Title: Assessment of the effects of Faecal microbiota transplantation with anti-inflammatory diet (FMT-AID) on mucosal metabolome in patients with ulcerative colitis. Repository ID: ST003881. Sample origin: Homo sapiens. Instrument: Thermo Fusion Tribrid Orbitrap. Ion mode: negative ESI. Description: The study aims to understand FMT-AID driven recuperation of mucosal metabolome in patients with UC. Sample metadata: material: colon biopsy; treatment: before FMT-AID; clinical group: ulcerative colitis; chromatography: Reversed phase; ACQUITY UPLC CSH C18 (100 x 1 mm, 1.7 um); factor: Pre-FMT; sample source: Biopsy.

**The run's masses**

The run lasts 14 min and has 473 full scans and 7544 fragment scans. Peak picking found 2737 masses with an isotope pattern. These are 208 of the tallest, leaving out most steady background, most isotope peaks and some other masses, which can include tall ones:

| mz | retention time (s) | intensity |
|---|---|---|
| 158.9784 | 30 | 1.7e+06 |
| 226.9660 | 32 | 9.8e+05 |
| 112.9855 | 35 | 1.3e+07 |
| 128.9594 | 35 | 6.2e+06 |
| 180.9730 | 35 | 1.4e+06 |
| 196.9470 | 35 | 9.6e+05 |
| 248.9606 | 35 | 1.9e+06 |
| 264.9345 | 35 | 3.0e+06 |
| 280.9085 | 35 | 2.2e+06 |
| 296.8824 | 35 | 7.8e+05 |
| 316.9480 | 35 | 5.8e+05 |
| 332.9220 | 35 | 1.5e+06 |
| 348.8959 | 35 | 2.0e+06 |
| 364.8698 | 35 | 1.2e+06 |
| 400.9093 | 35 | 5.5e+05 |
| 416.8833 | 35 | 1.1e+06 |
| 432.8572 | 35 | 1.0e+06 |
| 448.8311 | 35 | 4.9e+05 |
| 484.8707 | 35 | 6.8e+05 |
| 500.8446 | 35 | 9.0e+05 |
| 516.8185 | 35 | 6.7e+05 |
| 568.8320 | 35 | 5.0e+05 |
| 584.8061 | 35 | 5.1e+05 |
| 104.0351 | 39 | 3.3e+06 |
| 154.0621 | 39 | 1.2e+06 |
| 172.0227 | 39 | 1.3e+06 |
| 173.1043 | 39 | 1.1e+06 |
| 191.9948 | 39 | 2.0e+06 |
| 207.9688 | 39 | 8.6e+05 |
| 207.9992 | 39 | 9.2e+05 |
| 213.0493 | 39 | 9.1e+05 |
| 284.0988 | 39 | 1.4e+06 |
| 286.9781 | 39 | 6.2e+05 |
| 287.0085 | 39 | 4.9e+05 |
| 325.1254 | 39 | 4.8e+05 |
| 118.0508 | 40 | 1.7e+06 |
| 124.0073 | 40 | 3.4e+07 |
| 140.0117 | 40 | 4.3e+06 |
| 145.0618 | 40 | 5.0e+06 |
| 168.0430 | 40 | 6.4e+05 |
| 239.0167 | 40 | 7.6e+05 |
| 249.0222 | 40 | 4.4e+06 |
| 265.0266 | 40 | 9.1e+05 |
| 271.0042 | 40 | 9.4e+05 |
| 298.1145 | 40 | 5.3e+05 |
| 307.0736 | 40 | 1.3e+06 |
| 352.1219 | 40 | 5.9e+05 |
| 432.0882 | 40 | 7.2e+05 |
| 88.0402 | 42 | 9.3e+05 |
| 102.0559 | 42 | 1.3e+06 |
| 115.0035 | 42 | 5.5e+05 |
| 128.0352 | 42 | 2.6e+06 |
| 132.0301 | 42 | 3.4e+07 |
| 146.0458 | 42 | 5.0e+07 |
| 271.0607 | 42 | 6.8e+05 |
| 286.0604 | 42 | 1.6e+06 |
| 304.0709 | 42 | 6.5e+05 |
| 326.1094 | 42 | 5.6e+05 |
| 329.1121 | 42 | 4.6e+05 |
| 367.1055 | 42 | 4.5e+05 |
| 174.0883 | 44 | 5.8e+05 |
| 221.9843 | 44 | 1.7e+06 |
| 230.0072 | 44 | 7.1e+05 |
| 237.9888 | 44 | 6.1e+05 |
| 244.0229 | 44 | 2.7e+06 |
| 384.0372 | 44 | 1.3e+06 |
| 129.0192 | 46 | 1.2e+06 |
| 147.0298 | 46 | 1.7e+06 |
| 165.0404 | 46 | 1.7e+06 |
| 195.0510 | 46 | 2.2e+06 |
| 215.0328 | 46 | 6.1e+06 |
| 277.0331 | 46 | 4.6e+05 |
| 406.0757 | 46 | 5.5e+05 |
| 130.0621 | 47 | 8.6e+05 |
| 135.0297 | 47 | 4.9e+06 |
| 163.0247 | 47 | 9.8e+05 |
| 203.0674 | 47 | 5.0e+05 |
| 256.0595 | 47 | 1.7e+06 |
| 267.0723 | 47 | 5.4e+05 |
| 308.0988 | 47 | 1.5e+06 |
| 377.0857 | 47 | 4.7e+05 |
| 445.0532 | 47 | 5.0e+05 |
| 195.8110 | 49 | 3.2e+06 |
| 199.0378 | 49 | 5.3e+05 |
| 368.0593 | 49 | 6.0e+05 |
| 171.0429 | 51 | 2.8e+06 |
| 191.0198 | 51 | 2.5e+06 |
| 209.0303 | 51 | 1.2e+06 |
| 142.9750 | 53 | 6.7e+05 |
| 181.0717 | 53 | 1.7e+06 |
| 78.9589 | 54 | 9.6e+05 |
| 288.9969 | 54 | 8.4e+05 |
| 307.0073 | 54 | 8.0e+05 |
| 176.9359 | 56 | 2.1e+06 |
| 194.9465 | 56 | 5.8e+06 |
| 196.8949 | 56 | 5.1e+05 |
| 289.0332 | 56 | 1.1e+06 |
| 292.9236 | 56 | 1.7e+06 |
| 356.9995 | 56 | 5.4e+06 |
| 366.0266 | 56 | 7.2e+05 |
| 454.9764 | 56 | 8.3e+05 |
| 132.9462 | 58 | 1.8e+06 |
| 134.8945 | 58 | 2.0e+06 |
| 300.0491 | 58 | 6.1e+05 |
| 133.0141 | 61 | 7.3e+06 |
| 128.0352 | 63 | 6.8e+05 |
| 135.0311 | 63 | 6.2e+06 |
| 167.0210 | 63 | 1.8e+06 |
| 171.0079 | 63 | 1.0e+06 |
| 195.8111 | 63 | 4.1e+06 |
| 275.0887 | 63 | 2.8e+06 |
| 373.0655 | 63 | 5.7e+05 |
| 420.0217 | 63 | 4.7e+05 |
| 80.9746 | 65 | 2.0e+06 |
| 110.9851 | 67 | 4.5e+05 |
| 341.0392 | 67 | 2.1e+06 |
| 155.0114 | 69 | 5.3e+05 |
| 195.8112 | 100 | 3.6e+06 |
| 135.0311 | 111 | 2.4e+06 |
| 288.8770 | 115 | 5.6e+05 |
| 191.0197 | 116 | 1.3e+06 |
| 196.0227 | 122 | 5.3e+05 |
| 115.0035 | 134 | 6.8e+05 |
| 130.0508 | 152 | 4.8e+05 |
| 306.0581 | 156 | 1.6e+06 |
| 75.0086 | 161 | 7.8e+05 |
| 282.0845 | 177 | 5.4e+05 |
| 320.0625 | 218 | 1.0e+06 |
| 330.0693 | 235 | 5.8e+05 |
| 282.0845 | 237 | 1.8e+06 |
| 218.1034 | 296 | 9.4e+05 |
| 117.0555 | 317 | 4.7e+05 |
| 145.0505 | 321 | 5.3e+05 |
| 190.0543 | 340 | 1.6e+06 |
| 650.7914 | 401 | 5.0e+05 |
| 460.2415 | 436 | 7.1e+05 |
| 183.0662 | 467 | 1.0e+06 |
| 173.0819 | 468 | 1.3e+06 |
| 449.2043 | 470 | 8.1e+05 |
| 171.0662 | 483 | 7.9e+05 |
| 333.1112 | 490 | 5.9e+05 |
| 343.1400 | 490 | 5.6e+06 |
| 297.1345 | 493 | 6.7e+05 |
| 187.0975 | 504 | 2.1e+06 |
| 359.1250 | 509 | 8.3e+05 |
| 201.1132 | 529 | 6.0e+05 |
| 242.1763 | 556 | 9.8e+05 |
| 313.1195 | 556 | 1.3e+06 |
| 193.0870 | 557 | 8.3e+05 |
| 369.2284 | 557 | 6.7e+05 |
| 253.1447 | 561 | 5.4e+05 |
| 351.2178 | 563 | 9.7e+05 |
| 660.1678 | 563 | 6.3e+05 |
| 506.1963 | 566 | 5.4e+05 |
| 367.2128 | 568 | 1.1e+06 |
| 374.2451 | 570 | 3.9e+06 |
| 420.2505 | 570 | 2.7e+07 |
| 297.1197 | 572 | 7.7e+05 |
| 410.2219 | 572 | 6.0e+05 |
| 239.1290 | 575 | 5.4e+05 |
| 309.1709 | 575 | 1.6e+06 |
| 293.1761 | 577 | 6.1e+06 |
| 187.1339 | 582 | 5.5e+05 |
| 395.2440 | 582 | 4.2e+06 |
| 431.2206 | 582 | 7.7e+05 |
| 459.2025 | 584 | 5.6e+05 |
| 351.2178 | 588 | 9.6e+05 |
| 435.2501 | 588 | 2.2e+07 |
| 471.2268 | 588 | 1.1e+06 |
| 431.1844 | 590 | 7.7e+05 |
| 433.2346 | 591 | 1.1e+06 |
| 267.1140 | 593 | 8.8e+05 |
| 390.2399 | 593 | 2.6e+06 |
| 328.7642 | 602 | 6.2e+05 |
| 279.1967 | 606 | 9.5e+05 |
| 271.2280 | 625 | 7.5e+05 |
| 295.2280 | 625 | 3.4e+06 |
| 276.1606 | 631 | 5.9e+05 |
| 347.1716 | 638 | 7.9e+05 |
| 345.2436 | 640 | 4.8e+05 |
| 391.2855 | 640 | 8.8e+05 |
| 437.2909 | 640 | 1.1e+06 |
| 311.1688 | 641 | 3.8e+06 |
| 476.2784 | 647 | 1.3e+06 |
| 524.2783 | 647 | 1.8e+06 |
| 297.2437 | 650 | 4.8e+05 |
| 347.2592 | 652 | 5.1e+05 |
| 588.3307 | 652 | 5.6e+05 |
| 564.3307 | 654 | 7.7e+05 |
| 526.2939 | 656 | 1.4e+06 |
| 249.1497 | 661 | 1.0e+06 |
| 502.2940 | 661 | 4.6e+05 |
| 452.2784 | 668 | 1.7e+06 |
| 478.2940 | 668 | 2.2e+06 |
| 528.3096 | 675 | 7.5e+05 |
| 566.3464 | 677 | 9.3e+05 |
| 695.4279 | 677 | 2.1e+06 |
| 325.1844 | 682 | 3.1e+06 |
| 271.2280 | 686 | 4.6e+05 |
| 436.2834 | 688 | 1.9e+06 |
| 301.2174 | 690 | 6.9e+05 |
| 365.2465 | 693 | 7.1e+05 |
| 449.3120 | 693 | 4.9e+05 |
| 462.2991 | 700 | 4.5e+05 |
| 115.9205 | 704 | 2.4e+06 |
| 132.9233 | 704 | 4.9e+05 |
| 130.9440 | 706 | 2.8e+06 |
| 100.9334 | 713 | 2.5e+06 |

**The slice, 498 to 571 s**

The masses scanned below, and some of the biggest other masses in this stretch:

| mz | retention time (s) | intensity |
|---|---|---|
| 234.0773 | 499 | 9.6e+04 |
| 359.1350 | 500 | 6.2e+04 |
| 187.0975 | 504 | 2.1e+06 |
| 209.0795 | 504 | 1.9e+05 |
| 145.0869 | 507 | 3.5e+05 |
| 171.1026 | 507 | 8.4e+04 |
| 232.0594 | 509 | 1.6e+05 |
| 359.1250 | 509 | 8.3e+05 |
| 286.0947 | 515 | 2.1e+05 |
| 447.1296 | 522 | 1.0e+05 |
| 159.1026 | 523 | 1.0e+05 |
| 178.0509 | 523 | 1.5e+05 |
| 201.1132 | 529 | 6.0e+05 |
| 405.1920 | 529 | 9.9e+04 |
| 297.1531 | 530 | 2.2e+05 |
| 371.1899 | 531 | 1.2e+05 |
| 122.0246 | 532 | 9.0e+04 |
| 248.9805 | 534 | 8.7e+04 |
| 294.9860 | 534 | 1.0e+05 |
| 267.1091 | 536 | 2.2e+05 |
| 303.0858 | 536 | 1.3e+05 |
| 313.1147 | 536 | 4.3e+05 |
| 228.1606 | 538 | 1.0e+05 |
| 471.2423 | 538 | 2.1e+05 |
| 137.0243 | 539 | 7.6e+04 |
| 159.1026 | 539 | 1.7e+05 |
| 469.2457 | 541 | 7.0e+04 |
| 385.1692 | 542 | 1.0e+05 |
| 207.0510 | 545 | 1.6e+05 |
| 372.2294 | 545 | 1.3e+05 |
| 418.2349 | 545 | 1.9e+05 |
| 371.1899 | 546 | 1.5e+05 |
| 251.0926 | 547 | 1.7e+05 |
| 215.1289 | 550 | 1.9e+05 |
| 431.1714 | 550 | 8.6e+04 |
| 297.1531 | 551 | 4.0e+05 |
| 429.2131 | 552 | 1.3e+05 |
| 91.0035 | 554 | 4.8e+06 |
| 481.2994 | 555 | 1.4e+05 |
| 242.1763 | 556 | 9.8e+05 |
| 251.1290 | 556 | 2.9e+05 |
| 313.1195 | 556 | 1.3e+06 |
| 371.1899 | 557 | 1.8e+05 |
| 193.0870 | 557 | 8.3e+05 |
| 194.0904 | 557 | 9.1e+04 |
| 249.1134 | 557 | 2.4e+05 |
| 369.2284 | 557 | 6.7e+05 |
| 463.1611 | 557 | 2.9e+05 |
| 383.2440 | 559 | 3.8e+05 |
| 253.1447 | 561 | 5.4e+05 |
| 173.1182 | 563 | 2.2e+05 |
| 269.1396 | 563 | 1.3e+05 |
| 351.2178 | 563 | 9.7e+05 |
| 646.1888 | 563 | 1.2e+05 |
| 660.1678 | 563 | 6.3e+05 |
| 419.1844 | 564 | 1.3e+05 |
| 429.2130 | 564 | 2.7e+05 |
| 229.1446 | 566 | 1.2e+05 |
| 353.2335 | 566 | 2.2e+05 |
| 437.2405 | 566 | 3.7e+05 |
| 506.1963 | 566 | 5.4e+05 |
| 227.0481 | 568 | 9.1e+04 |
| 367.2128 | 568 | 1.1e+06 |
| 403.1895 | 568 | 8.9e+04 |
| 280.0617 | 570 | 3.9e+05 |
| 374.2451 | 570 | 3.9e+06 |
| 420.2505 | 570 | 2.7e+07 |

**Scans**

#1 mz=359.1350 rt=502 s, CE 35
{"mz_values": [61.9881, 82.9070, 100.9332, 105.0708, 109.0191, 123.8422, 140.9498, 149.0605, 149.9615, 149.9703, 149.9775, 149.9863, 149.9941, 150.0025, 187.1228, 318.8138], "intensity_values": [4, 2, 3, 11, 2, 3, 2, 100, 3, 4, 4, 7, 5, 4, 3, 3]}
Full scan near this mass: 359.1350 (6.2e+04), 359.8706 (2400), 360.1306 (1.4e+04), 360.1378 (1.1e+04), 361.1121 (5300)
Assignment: Composition C16H23O9-; not identified further. This scan alone may not settle the call. Confidence 0.93.
Assigned peaks:
  149.0605 C9H9O2-
  105.0708 C8H9-

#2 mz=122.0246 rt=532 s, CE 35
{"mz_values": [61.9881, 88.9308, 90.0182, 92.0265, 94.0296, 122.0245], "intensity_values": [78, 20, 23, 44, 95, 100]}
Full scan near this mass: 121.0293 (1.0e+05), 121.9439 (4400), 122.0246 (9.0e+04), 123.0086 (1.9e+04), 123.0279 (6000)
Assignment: Neutral losses: CO to 94.0296.

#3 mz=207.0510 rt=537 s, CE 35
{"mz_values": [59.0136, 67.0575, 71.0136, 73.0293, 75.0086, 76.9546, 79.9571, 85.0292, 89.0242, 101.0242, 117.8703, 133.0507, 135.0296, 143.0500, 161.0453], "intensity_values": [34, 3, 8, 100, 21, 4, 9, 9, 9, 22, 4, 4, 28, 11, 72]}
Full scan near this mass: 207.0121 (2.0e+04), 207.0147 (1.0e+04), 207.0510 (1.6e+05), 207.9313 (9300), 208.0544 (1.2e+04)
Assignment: Composition C7H11O7-; not identified further. Confidence 1.00. Likely class: Organooxygen compounds.
Assigned peaks:
  161.0453 C6H9O5- (CH2O2 lost)
  135.0296 C4H7O5- (C3H4O2 lost)
  133.0507 C5H9O4- (C2H2O3 lost)
  101.0242 C4H5O3-
  89.0242 C3H5O3-
  85.0292 C4H5O2-
  75.0086 C2H3O3-
  73.0293 C3H5O2-
  71.0136 C3H3O2-
  59.0136 C2H3O2-

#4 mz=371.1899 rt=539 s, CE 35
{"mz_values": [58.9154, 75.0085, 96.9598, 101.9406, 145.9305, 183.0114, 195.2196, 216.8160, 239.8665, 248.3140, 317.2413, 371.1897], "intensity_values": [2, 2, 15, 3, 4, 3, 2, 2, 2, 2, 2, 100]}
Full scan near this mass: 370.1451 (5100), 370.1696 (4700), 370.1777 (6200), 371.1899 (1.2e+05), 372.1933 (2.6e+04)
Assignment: Composition C19H31O5S-; not identified further. Confidence 0.98. Likely class: Benzene and substituted derivatives. Another ion of the same compound would help confirm this.
Assigned peaks:
  371.1897 precursor
  183.0114 C8H7O3S-
  96.9598 HO4S-
  75.0085 C2H3O3-

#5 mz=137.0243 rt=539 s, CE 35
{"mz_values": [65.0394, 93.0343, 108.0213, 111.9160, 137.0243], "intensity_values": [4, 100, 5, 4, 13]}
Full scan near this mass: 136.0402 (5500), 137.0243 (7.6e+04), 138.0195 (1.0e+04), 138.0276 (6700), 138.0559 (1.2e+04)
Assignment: Ion C7H5O3-, likely [M-H]- of C7H6O3; structure open. Confidence 0.96.
Assigned peaks:
  137.0243 precursor
  93.0343 C6H5O- (CO2 lost)
  65.0394 C5H5- (C2O3 lost)
Ranked candidates for C7H6O3 [M-H]-:
  Salicylic acid, O=C(O)c1ccccc1O (0.19)
  3-hydroxybenzoic acid, O=C(O)c1cccc(O)c1 (0.11)
  4-Hydroxybenzoic acid, O=C(O)c1ccc(O)cc1 (0.09)
  7-oxabicyclo[2.2.1]hepta-2,5-diene-2-carboxylic acid, O=C(O)C1=CC2C=CC1O2 (0.03)
  none of these (0.58)

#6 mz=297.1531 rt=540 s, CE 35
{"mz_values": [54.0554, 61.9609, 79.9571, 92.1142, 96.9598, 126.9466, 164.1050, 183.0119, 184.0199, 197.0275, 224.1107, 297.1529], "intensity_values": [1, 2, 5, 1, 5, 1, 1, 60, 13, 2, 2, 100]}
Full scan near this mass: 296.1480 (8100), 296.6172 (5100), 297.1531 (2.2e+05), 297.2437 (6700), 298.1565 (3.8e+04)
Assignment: Ion C16H25O3S-, likely [M-H]- of C16H26O3S; structure open. Confidence 0.98. Likely class: Benzene and substituted derivatives.
Assigned peaks:
  297.1529 precursor
  184.0199 C8H8O3S-•
  183.0119 C8H7O3S-
Ranked candidates for C16H26O3S [M-H]-:
  4-decan-3-ylbenzenesulfonic acid, CCCCCCCC(CC)c1ccc(S(=O)(=O)O)cc1 (0.18)
  4-decan-2-ylbenzenesulfonic acid, CCCCCCCCC(C)c1ccc(S(=O)(=O)O)cc1 (0.07)
  4-decylbenzenesulfonic acid, CCCCCCCCCCc1ccc(S(=O)(=O)O)cc1 (0.05)
  4-decan-5-ylbenzenesulfonic acid, CCCCCC(CCCC)c1ccc(S(=O)(=O)O)cc1 (0.04)
  C10-LAS, CCCCCCC(CCC)c1ccc(S(=O)(=O)O)cc1 (0.04)
  none of these (0.62)

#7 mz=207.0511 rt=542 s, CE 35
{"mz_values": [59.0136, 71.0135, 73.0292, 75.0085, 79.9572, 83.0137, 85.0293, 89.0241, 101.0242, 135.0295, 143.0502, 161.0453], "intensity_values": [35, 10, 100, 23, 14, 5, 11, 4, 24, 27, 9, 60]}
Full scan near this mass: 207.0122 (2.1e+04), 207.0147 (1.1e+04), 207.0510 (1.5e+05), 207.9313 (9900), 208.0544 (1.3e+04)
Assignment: Composition C7H11O7-; not identified further. Confidence 1.00. Likely class: Organooxygen compounds.
Assigned peaks:
  161.0453 C6H9O5- (CH2O2 lost)
  135.0295 C4H7O5- (C3H4O2 lost)
  101.0242 C4H5O3-
  89.0241 C3H5O3-
  85.0293 C4H5O2-
  83.0137 C4H3O2-
  75.0085 C2H3O3-
  73.0292 C3H5O2-
  71.0135 C3H3O2-
  59.0136 C2H3O2-

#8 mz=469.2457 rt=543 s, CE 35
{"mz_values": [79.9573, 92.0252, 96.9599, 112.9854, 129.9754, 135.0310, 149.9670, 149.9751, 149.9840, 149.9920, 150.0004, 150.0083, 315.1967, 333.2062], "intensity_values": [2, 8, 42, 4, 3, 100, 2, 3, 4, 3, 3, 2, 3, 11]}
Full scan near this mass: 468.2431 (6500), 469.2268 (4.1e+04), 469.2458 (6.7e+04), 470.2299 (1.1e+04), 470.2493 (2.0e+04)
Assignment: Not annotated.

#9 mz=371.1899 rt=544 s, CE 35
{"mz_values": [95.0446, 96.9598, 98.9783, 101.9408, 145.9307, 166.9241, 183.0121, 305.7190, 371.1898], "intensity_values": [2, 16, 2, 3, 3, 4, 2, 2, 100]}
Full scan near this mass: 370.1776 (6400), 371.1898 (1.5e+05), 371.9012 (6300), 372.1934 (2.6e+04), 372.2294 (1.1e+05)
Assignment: Composition C19H31O5S-; not identified further. Confidence 0.98. Likely class: Benzene and substituted derivatives. Another ion of the same compound would help confirm this.
Assigned peaks:
  371.1898 precursor
  183.0121 C8H7O3S-
  96.9598 HO4S-

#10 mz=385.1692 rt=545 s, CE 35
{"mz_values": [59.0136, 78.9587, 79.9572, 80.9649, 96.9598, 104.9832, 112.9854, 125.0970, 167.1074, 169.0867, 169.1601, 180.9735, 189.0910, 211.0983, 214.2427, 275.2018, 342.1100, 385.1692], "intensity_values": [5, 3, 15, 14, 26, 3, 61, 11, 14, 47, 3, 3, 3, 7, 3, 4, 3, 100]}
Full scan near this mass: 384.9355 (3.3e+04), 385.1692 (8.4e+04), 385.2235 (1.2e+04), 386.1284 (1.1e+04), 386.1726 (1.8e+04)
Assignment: Tentative composition C19H29O6S-. Another ion of the same compound would help confirm this. Confidence 0.83.
Assigned peaks:
  385.1692 precursor
  275.2018 C18H27O2-
  211.0983 C11H15O4-
  189.0910 C12H13O2-
  169.1601 C11H21O-
  169.0867 C9H13O3-
  167.1074 C10H15O2-
  125.0970 C8H13O-
  104.9832 C2HO5-
  96.9598 HO4S-
  80.9649 HO3S-
  59.0136 C2H3O2-

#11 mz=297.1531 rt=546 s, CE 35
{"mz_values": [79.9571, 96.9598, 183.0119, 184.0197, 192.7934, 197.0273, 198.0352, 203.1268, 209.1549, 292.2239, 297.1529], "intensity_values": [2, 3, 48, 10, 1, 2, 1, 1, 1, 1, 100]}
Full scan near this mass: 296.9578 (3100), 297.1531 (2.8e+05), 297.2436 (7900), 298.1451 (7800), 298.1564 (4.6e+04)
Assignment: Ion C16H25O3S-, likely [M-H]- of C16H26O3S; structure open. Confidence 0.98. Likely class: Benzene and substituted derivatives.
Assigned peaks:
  297.1529 precursor
  184.0197 C8H8O3S-•
  183.0119 C8H7O3S-
Ranked candidates for C16H26O3S [M-H]-:
  4-decan-3-ylbenzenesulfonic acid, CCCCCCCC(CC)c1ccc(S(=O)(=O)O)cc1 (0.19)
  4-decan-2-ylbenzenesulfonic acid, CCCCCCCCC(C)c1ccc(S(=O)(=O)O)cc1 (0.07)
  4-decylbenzenesulfonic acid, CCCCCCCCCCc1ccc(S(=O)(=O)O)cc1 (0.05)
  4-decan-5-ylbenzenesulfonic acid, CCCCCC(CCCC)c1ccc(S(=O)(=O)O)cc1 (0.04)
  C10-LAS, CCCCCCC(CCC)c1ccc(S(=O)(=O)O)cc1 (0.04)
  none of these (0.61)

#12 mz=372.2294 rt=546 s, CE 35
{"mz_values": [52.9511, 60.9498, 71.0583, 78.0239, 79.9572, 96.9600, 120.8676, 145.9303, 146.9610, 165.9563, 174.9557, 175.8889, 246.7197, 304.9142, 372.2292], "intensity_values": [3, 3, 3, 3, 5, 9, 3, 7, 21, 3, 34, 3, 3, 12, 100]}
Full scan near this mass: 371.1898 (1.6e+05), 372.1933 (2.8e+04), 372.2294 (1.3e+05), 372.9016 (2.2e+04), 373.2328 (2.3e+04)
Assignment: Tentative composition C21H30N3O3-. Another ion of the same compound would help confirm this.

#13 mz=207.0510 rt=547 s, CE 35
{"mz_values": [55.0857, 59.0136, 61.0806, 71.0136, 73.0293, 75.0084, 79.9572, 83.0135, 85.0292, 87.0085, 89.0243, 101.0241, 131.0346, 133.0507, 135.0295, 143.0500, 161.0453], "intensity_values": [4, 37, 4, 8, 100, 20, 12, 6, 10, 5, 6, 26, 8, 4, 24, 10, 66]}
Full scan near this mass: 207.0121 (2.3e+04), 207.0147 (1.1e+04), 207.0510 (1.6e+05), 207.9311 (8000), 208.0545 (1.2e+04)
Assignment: Composition C7H11O7-; not identified further. Confidence 1.00. Likely class: Organooxygen compounds.
Assigned peaks:
  161.0453 C6H9O5- (CH2O2 lost)
  135.0295 C4H7O5- (C3H4O2 lost)
  133.0507 C5H9O4- (C2H2O3 lost)
  131.0346 C5H7O4- (C2H4O3 lost)
  101.0241 C4H5O3-
  89.0243 C3H5O3-
  87.0085 C3H3O3-
  85.0292 C4H5O2-
  83.0135 C4H3O2-
  75.0084 C2H3O3-
  73.0293 C3H5O2-
  71.0136 C3H3O2-
  59.0136 C2H3O2-

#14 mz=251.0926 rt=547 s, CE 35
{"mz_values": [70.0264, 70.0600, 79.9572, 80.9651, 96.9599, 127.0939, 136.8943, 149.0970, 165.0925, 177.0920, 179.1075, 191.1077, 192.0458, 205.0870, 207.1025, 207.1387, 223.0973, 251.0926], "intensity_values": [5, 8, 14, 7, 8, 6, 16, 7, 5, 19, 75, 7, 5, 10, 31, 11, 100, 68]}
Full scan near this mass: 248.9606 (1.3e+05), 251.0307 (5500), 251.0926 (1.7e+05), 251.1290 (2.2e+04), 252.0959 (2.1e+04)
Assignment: Composition C13H15O5-; not identified further. Confidence 0.99.
Assigned peaks:
  251.0926 precursor
  223.0973 C12H15O4- (CO lost)
  207.1025 C12H15O3- (CO2 lost)
  205.0870 C12H13O3- (CH2O2 lost)
  179.1075 C11H15O2- (C2O3 lost)
  177.0920 C11H13O2- (C2H2O3 lost)
  165.0925 C10H13O2- (C3H2O3 lost)
  149.0970 C10H13O-

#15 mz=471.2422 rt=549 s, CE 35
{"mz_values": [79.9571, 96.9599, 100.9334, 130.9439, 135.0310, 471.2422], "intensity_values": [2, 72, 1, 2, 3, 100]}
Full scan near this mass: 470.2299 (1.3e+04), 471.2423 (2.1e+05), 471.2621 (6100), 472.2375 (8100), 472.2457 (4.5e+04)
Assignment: Ion C24H39O7S-, likely [M-H]- of C24H40O7S; structure open. Confidence 0.99. Likely class: Steroids and steroid derivatives.
Assigned peaks:
  471.2422 precursor
  96.9599 HO4S-
Ranked candidates for C24H40O7S [M-H]-:
  CC(CCC(=O)O)C1CCC2C3CCC4CC(OS(=O)(=O)O)CCC4(C)C3CC(O)C12C (0.13)
  deoxycholic acid 12-sulfate, CC(CCC(=O)O)C1CCC2C3CCC4CC(O)CCC4(C)C3CC(OS(=O)(=O)O)C12C (0.08)
  3-Ketopetromyzonol sulfate, CC(CCCOS(=O)(=O)O)C1CCC2C3C(O)CC4CC(=O)CCC4(C)C3CC(O)C12C (0.06)
  CC(CCC(=O)O)C1CCC2C3CCC4CC(O)(S(=O)(=O)O)CCC4(C)C3CC(O)C12C (0.06)
  Ursodeoxycholic acid 3-sulfate, CC(CCC(=O)O)C1CCC2C3C(O)CC4CC(OS(=O)(=O)O)CCC4(C)C3CCC12C (0.06)
  none of these (0.61)

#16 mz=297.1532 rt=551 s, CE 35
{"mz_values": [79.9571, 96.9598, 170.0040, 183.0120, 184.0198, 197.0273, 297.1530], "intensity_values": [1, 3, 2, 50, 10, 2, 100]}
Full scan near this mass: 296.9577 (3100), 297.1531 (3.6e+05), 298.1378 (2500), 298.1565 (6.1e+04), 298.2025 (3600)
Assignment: Ion C16H25O3S-, likely [M-H]- of C16H26O3S; structure open. Confidence 0.98. Likely class: Benzene and substituted derivatives.
Assigned peaks:
  297.1530 precursor
  184.0198 C8H8O3S-•
  183.0120 C8H7O3S-
Ranked candidates for C16H26O3S [M-H]-:
  4-decan-3-ylbenzenesulfonic acid, CCCCCCCC(CC)c1ccc(S(=O)(=O)O)cc1 (0.19)
  4-decan-2-ylbenzenesulfonic acid, CCCCCCCCC(C)c1ccc(S(=O)(=O)O)cc1 (0.07)
  4-decylbenzenesulfonic acid, CCCCCCCCCCc1ccc(S(=O)(=O)O)cc1 (0.05)
  4-decan-5-ylbenzenesulfonic acid, CCCCCC(CCCC)c1ccc(S(=O)(=O)O)cc1 (0.04)
  C10-LAS, CCCCCCC(CCC)c1ccc(S(=O)(=O)O)cc1 (0.04)
  none of these (0.61)

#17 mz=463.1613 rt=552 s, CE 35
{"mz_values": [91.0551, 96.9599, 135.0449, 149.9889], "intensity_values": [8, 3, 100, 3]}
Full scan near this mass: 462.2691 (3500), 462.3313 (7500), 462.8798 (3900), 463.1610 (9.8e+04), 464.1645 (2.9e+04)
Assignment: Composition C23H27O10-; not identified further. Confidence 0.96. Likely class: Benzene and substituted derivatives.
Assigned peaks:
  135.0449 C8H7O2-
  91.0551 C7H7-

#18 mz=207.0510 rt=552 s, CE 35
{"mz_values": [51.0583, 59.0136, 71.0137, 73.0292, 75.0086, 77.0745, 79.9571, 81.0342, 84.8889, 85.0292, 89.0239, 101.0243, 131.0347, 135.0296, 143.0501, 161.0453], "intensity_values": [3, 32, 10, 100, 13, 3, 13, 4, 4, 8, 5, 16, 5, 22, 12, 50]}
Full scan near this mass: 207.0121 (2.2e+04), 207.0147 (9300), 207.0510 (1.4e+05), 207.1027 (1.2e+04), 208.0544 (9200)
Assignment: Composition C7H11O7-; not identified further. Confidence 1.00. Likely class: Organooxygen compounds.
Assigned peaks:
  161.0453 C6H9O5- (CH2O2 lost)
  135.0296 C4H7O5- (C3H4O2 lost)
  131.0347 C5H7O4- (C2H4O3 lost)
  101.0243 C4H5O3-
  89.0239 C3H5O3-
  85.0292 C4H5O2-
  81.0342 C5H5O-
  75.0086 C2H3O3-
  73.0292 C3H5O2-
  71.0137 C3H3O2-
  59.0136 C2H3O2-

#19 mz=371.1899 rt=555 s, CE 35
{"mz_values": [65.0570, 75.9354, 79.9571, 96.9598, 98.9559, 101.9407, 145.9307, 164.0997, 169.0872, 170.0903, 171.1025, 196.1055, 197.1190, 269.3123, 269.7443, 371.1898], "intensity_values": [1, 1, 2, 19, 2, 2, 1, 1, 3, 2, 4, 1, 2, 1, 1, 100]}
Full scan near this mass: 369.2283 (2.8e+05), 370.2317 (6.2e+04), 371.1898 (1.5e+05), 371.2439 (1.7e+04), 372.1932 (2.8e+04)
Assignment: Composition C19H31O5S-; not identified further. Confidence 0.99.
Assigned peaks:
  371.1898 precursor
  197.1190 C11H17O3-
  171.1025 C9H15O3-
  169.0872 C9H13O3-
  96.9598 HO4S-

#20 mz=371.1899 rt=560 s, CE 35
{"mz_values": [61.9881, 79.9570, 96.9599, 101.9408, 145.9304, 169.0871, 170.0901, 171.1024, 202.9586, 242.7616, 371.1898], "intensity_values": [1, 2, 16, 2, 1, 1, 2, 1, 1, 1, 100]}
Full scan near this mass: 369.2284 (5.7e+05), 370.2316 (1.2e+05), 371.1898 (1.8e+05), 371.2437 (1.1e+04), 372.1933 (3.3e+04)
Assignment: Composition C19H31O5S-; not identified further. Confidence 0.99.
Assigned peaks:
  371.1898 precursor
  171.1024 C9H15O3-
  169.0871 C9H13O3-
  96.9599 HO4S-

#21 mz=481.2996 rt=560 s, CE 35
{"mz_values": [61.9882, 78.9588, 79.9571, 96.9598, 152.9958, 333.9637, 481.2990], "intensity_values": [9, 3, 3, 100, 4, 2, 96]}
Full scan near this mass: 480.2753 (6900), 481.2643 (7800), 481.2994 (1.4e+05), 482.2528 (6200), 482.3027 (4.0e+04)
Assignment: Ion C27H45O5S-, likely [M-H]- of C27H46O5S; structure open. Confidence 0.98. Likely class: Steroids and steroid derivatives.
Assigned peaks:
  481.2990 precursor
  96.9598 HO4S-
Ranked candidates for C27H46O5S [M-H]-:
  larsucosterol, CC(CCCC(C)(C)O)C1CCC2C3CC=C4CC(OS(=O)(=O)O)CCC4(C)C3CCC12C (0.45)
  CC(C)CCCC(C)C1CCC2C3CC4OC45CC(OS(=O)(=O)O)CCC5(C)C3CCC12C (0.07)
  hydroxycholesterol 3-sulfate, CC(C)C(O)CCC(C)C1CCC2C3CC=C4CC(OS(=O)(=O)O)CCC4(C)C3CCC12C (0.05)
  hydroxycholesterol 24-sulfate, CC(C)C(CCC(C)C1CCC2C3CC=C4CC(O)CCC4(C)C3CCC12C)OS(=O)(=O)O (0.04)
  CC(C)CCCC(C)C1CCC2C3C(O)C=C4CC(OS(=O)(=O)O)CCC4(C)C3CCC12C (0.04)
  none of these (0.35)

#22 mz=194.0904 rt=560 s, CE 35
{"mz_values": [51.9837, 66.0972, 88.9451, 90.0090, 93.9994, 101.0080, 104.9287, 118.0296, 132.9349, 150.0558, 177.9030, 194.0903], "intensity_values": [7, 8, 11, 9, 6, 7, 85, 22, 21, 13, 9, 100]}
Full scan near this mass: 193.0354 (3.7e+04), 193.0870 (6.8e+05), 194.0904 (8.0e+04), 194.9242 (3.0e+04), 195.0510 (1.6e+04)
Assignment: Composition C11H13O3-; not identified further. The selected precursor is its M+1 isotope peak.

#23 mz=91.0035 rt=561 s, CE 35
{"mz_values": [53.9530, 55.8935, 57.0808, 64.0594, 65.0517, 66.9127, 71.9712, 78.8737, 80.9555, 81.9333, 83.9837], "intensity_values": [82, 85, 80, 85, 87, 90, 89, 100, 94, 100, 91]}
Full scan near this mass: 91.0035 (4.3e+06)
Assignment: Reads as inorganic or metal-containing ion. Confidence 0.65.

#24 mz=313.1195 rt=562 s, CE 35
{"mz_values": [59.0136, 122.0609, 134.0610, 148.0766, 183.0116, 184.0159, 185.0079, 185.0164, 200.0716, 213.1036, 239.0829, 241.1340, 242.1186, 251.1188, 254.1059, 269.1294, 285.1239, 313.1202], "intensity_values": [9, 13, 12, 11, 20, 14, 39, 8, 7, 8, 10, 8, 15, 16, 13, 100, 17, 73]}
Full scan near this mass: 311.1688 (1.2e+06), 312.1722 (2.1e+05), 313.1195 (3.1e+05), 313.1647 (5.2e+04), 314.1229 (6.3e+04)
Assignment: Composition C17H17N2O4-; not identified further. Confidence 0.98.
Assigned peaks:
  313.1202 precursor
  285.1239 C16H17N2O3- (CO lost)
  269.1294 C16H17N2O2- (CO2 lost)
  254.1059 C15H14N2O2-•
  251.1188 C16H15N2O- (CH2O3 lost)
  242.1186 C15H16NO2- (C2HNO2 lost)
  241.1340 C15H17N2O- (C2O3 lost)
  239.0829 C14H11N2O2- (C3H6O2 lost)
  213.1036 C13H13N2O-
  200.0716 C12H10NO2-
  148.0766 C9H10NO-
  134.0610 C8H8NO-
  122.0609 C7H8NO-
  59.0136 C2H3O2-

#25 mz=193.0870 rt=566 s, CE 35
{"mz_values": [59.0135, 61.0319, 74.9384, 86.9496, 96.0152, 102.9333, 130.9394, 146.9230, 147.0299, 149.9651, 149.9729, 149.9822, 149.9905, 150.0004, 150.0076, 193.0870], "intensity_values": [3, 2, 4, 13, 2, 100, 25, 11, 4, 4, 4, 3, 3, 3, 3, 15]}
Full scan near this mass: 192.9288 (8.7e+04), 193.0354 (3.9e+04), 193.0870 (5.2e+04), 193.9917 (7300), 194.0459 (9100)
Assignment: Composition C11H13O3-; not identified further. This scan alone may not settle the call. Some main peaks are unassigned, so the spectrum may be mixed. The spectrum may be mixed.

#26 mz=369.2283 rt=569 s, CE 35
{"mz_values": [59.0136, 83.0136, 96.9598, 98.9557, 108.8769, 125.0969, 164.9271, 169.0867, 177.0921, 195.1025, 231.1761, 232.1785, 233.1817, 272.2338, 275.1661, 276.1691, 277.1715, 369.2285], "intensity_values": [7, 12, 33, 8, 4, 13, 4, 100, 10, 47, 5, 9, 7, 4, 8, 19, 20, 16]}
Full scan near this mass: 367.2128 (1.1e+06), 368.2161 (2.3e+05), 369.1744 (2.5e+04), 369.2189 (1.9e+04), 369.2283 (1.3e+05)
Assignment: Tentatively TXB2, CCCCCC(O)C=CC1OC(O)CC(O)C1CC=CCCCC(=O)O (C20H34O6, [M-H]-). Confidence 0.64. Likely class: Fatty Acyls.
Assigned peaks:
  369.2285 precursor
  231.1761 C16H23O-
  195.1025 C11H15O3-
  177.0921 C11H13O2-
  169.0867 C9H13O3-
  125.0969 C8H13O-
  83.0136 C4H3O2-
  59.0136 C2H3O2-
Ranked candidates for C20H34O6 [M-H]-:
  TXB2, CCCCCC(O)C=CC1OC(O)CC(O)C1CC=CCCCC(=O)O (0.64)
  none of these (0.36)

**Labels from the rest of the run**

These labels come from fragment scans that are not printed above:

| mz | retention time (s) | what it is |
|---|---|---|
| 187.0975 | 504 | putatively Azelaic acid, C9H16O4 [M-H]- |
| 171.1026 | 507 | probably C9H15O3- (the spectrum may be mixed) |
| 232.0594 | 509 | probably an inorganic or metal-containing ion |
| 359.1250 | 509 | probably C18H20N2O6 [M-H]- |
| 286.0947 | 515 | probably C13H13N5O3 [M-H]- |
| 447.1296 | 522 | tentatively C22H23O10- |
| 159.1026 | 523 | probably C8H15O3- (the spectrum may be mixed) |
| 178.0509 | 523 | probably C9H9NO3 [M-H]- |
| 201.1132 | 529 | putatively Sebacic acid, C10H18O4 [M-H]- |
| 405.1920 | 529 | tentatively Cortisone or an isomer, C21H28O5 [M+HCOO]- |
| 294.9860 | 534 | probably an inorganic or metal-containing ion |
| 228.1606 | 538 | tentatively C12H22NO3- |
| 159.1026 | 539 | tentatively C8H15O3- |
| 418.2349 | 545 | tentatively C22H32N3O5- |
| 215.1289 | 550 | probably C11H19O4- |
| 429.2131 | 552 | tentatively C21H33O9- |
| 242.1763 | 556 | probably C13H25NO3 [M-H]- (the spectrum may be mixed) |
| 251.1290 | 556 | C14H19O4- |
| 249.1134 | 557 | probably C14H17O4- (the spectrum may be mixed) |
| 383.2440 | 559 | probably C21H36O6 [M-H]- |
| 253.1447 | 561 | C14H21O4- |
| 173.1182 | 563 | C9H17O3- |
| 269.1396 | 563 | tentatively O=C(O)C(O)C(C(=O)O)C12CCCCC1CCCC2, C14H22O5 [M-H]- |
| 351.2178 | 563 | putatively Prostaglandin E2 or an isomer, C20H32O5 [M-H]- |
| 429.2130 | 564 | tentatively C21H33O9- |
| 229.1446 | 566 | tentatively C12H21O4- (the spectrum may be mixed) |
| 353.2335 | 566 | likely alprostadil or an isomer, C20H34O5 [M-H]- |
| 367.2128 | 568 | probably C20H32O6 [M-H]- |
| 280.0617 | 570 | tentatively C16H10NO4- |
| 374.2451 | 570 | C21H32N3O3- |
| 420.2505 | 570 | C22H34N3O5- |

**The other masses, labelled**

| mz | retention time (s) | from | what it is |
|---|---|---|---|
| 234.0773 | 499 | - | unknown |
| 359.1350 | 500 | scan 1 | probably C16H23O9- |
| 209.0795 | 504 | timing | probably [M+Na-2H]- of the molecule that gives 187.0975 (putatively Azelaic acid) |
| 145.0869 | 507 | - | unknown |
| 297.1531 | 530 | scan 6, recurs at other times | probably C16H26O3S [M-H]- (perhaps background, or a peak's tail) |
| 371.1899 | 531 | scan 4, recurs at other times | probably C19H31O5S- (perhaps background, or a peak's tail) |
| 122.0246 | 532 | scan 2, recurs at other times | unknown (perhaps background, or a peak's tail) |
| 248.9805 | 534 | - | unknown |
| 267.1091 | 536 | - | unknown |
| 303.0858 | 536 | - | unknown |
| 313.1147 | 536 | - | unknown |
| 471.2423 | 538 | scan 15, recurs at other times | probably C24H40O7S [M-H]- (perhaps background, or a peak's tail) |
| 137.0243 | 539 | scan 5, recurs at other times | probably C7H6O3 [M-H]- (perhaps background, or a peak's tail) |
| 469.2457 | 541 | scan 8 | unknown |
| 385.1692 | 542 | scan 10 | tentatively C19H29O6S- |
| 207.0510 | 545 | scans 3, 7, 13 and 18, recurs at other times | C7H11O7- (perhaps background, or a peak's tail) |
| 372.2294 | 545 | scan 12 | tentatively C21H30N3O3- |
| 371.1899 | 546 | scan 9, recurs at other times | probably C19H31O5S- (perhaps background, or a peak's tail) |
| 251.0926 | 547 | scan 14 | C13H15O5- |
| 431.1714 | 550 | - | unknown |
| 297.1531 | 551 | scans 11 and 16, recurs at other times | probably C16H26O3S [M-H]- (perhaps background, or a peak's tail) |
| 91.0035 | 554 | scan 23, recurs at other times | probably an inorganic or metal-containing ion (perhaps background, or a peak's tail) |
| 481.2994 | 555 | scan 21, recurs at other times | probably C27H46O5S [M-H]- (perhaps background, or a peak's tail) |
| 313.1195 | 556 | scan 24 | C17H17N2O4- |
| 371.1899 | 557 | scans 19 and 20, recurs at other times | C19H31O5S- (perhaps background, or a peak's tail) |
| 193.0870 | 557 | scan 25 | probably C11H13O3- (the spectrum may be mixed) |
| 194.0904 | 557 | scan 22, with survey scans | probably an isotope peak of 193.0870 |
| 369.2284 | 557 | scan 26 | tentatively TXB2, C20H34O6 [M-H]- |
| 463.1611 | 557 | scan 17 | C23H27O10- |
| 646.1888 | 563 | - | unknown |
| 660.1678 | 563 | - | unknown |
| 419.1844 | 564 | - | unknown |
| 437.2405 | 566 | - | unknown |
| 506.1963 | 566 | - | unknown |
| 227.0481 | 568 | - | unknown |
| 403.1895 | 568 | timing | probably [M+Cl]- of the molecule that gives 367.2128 (C20H32O6) |

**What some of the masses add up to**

- At 504 s, 2 masses probably come from one molecule, putatively Azelaic acid (C9H16O4): 187.0975 [M-H]- and 209.0795 [M+Na-2H]-.
- At 568 s, 2 masses probably come from one molecule, C20H32O6: 367.2128 [M-H]- and 403.1895 [M+Cl]-.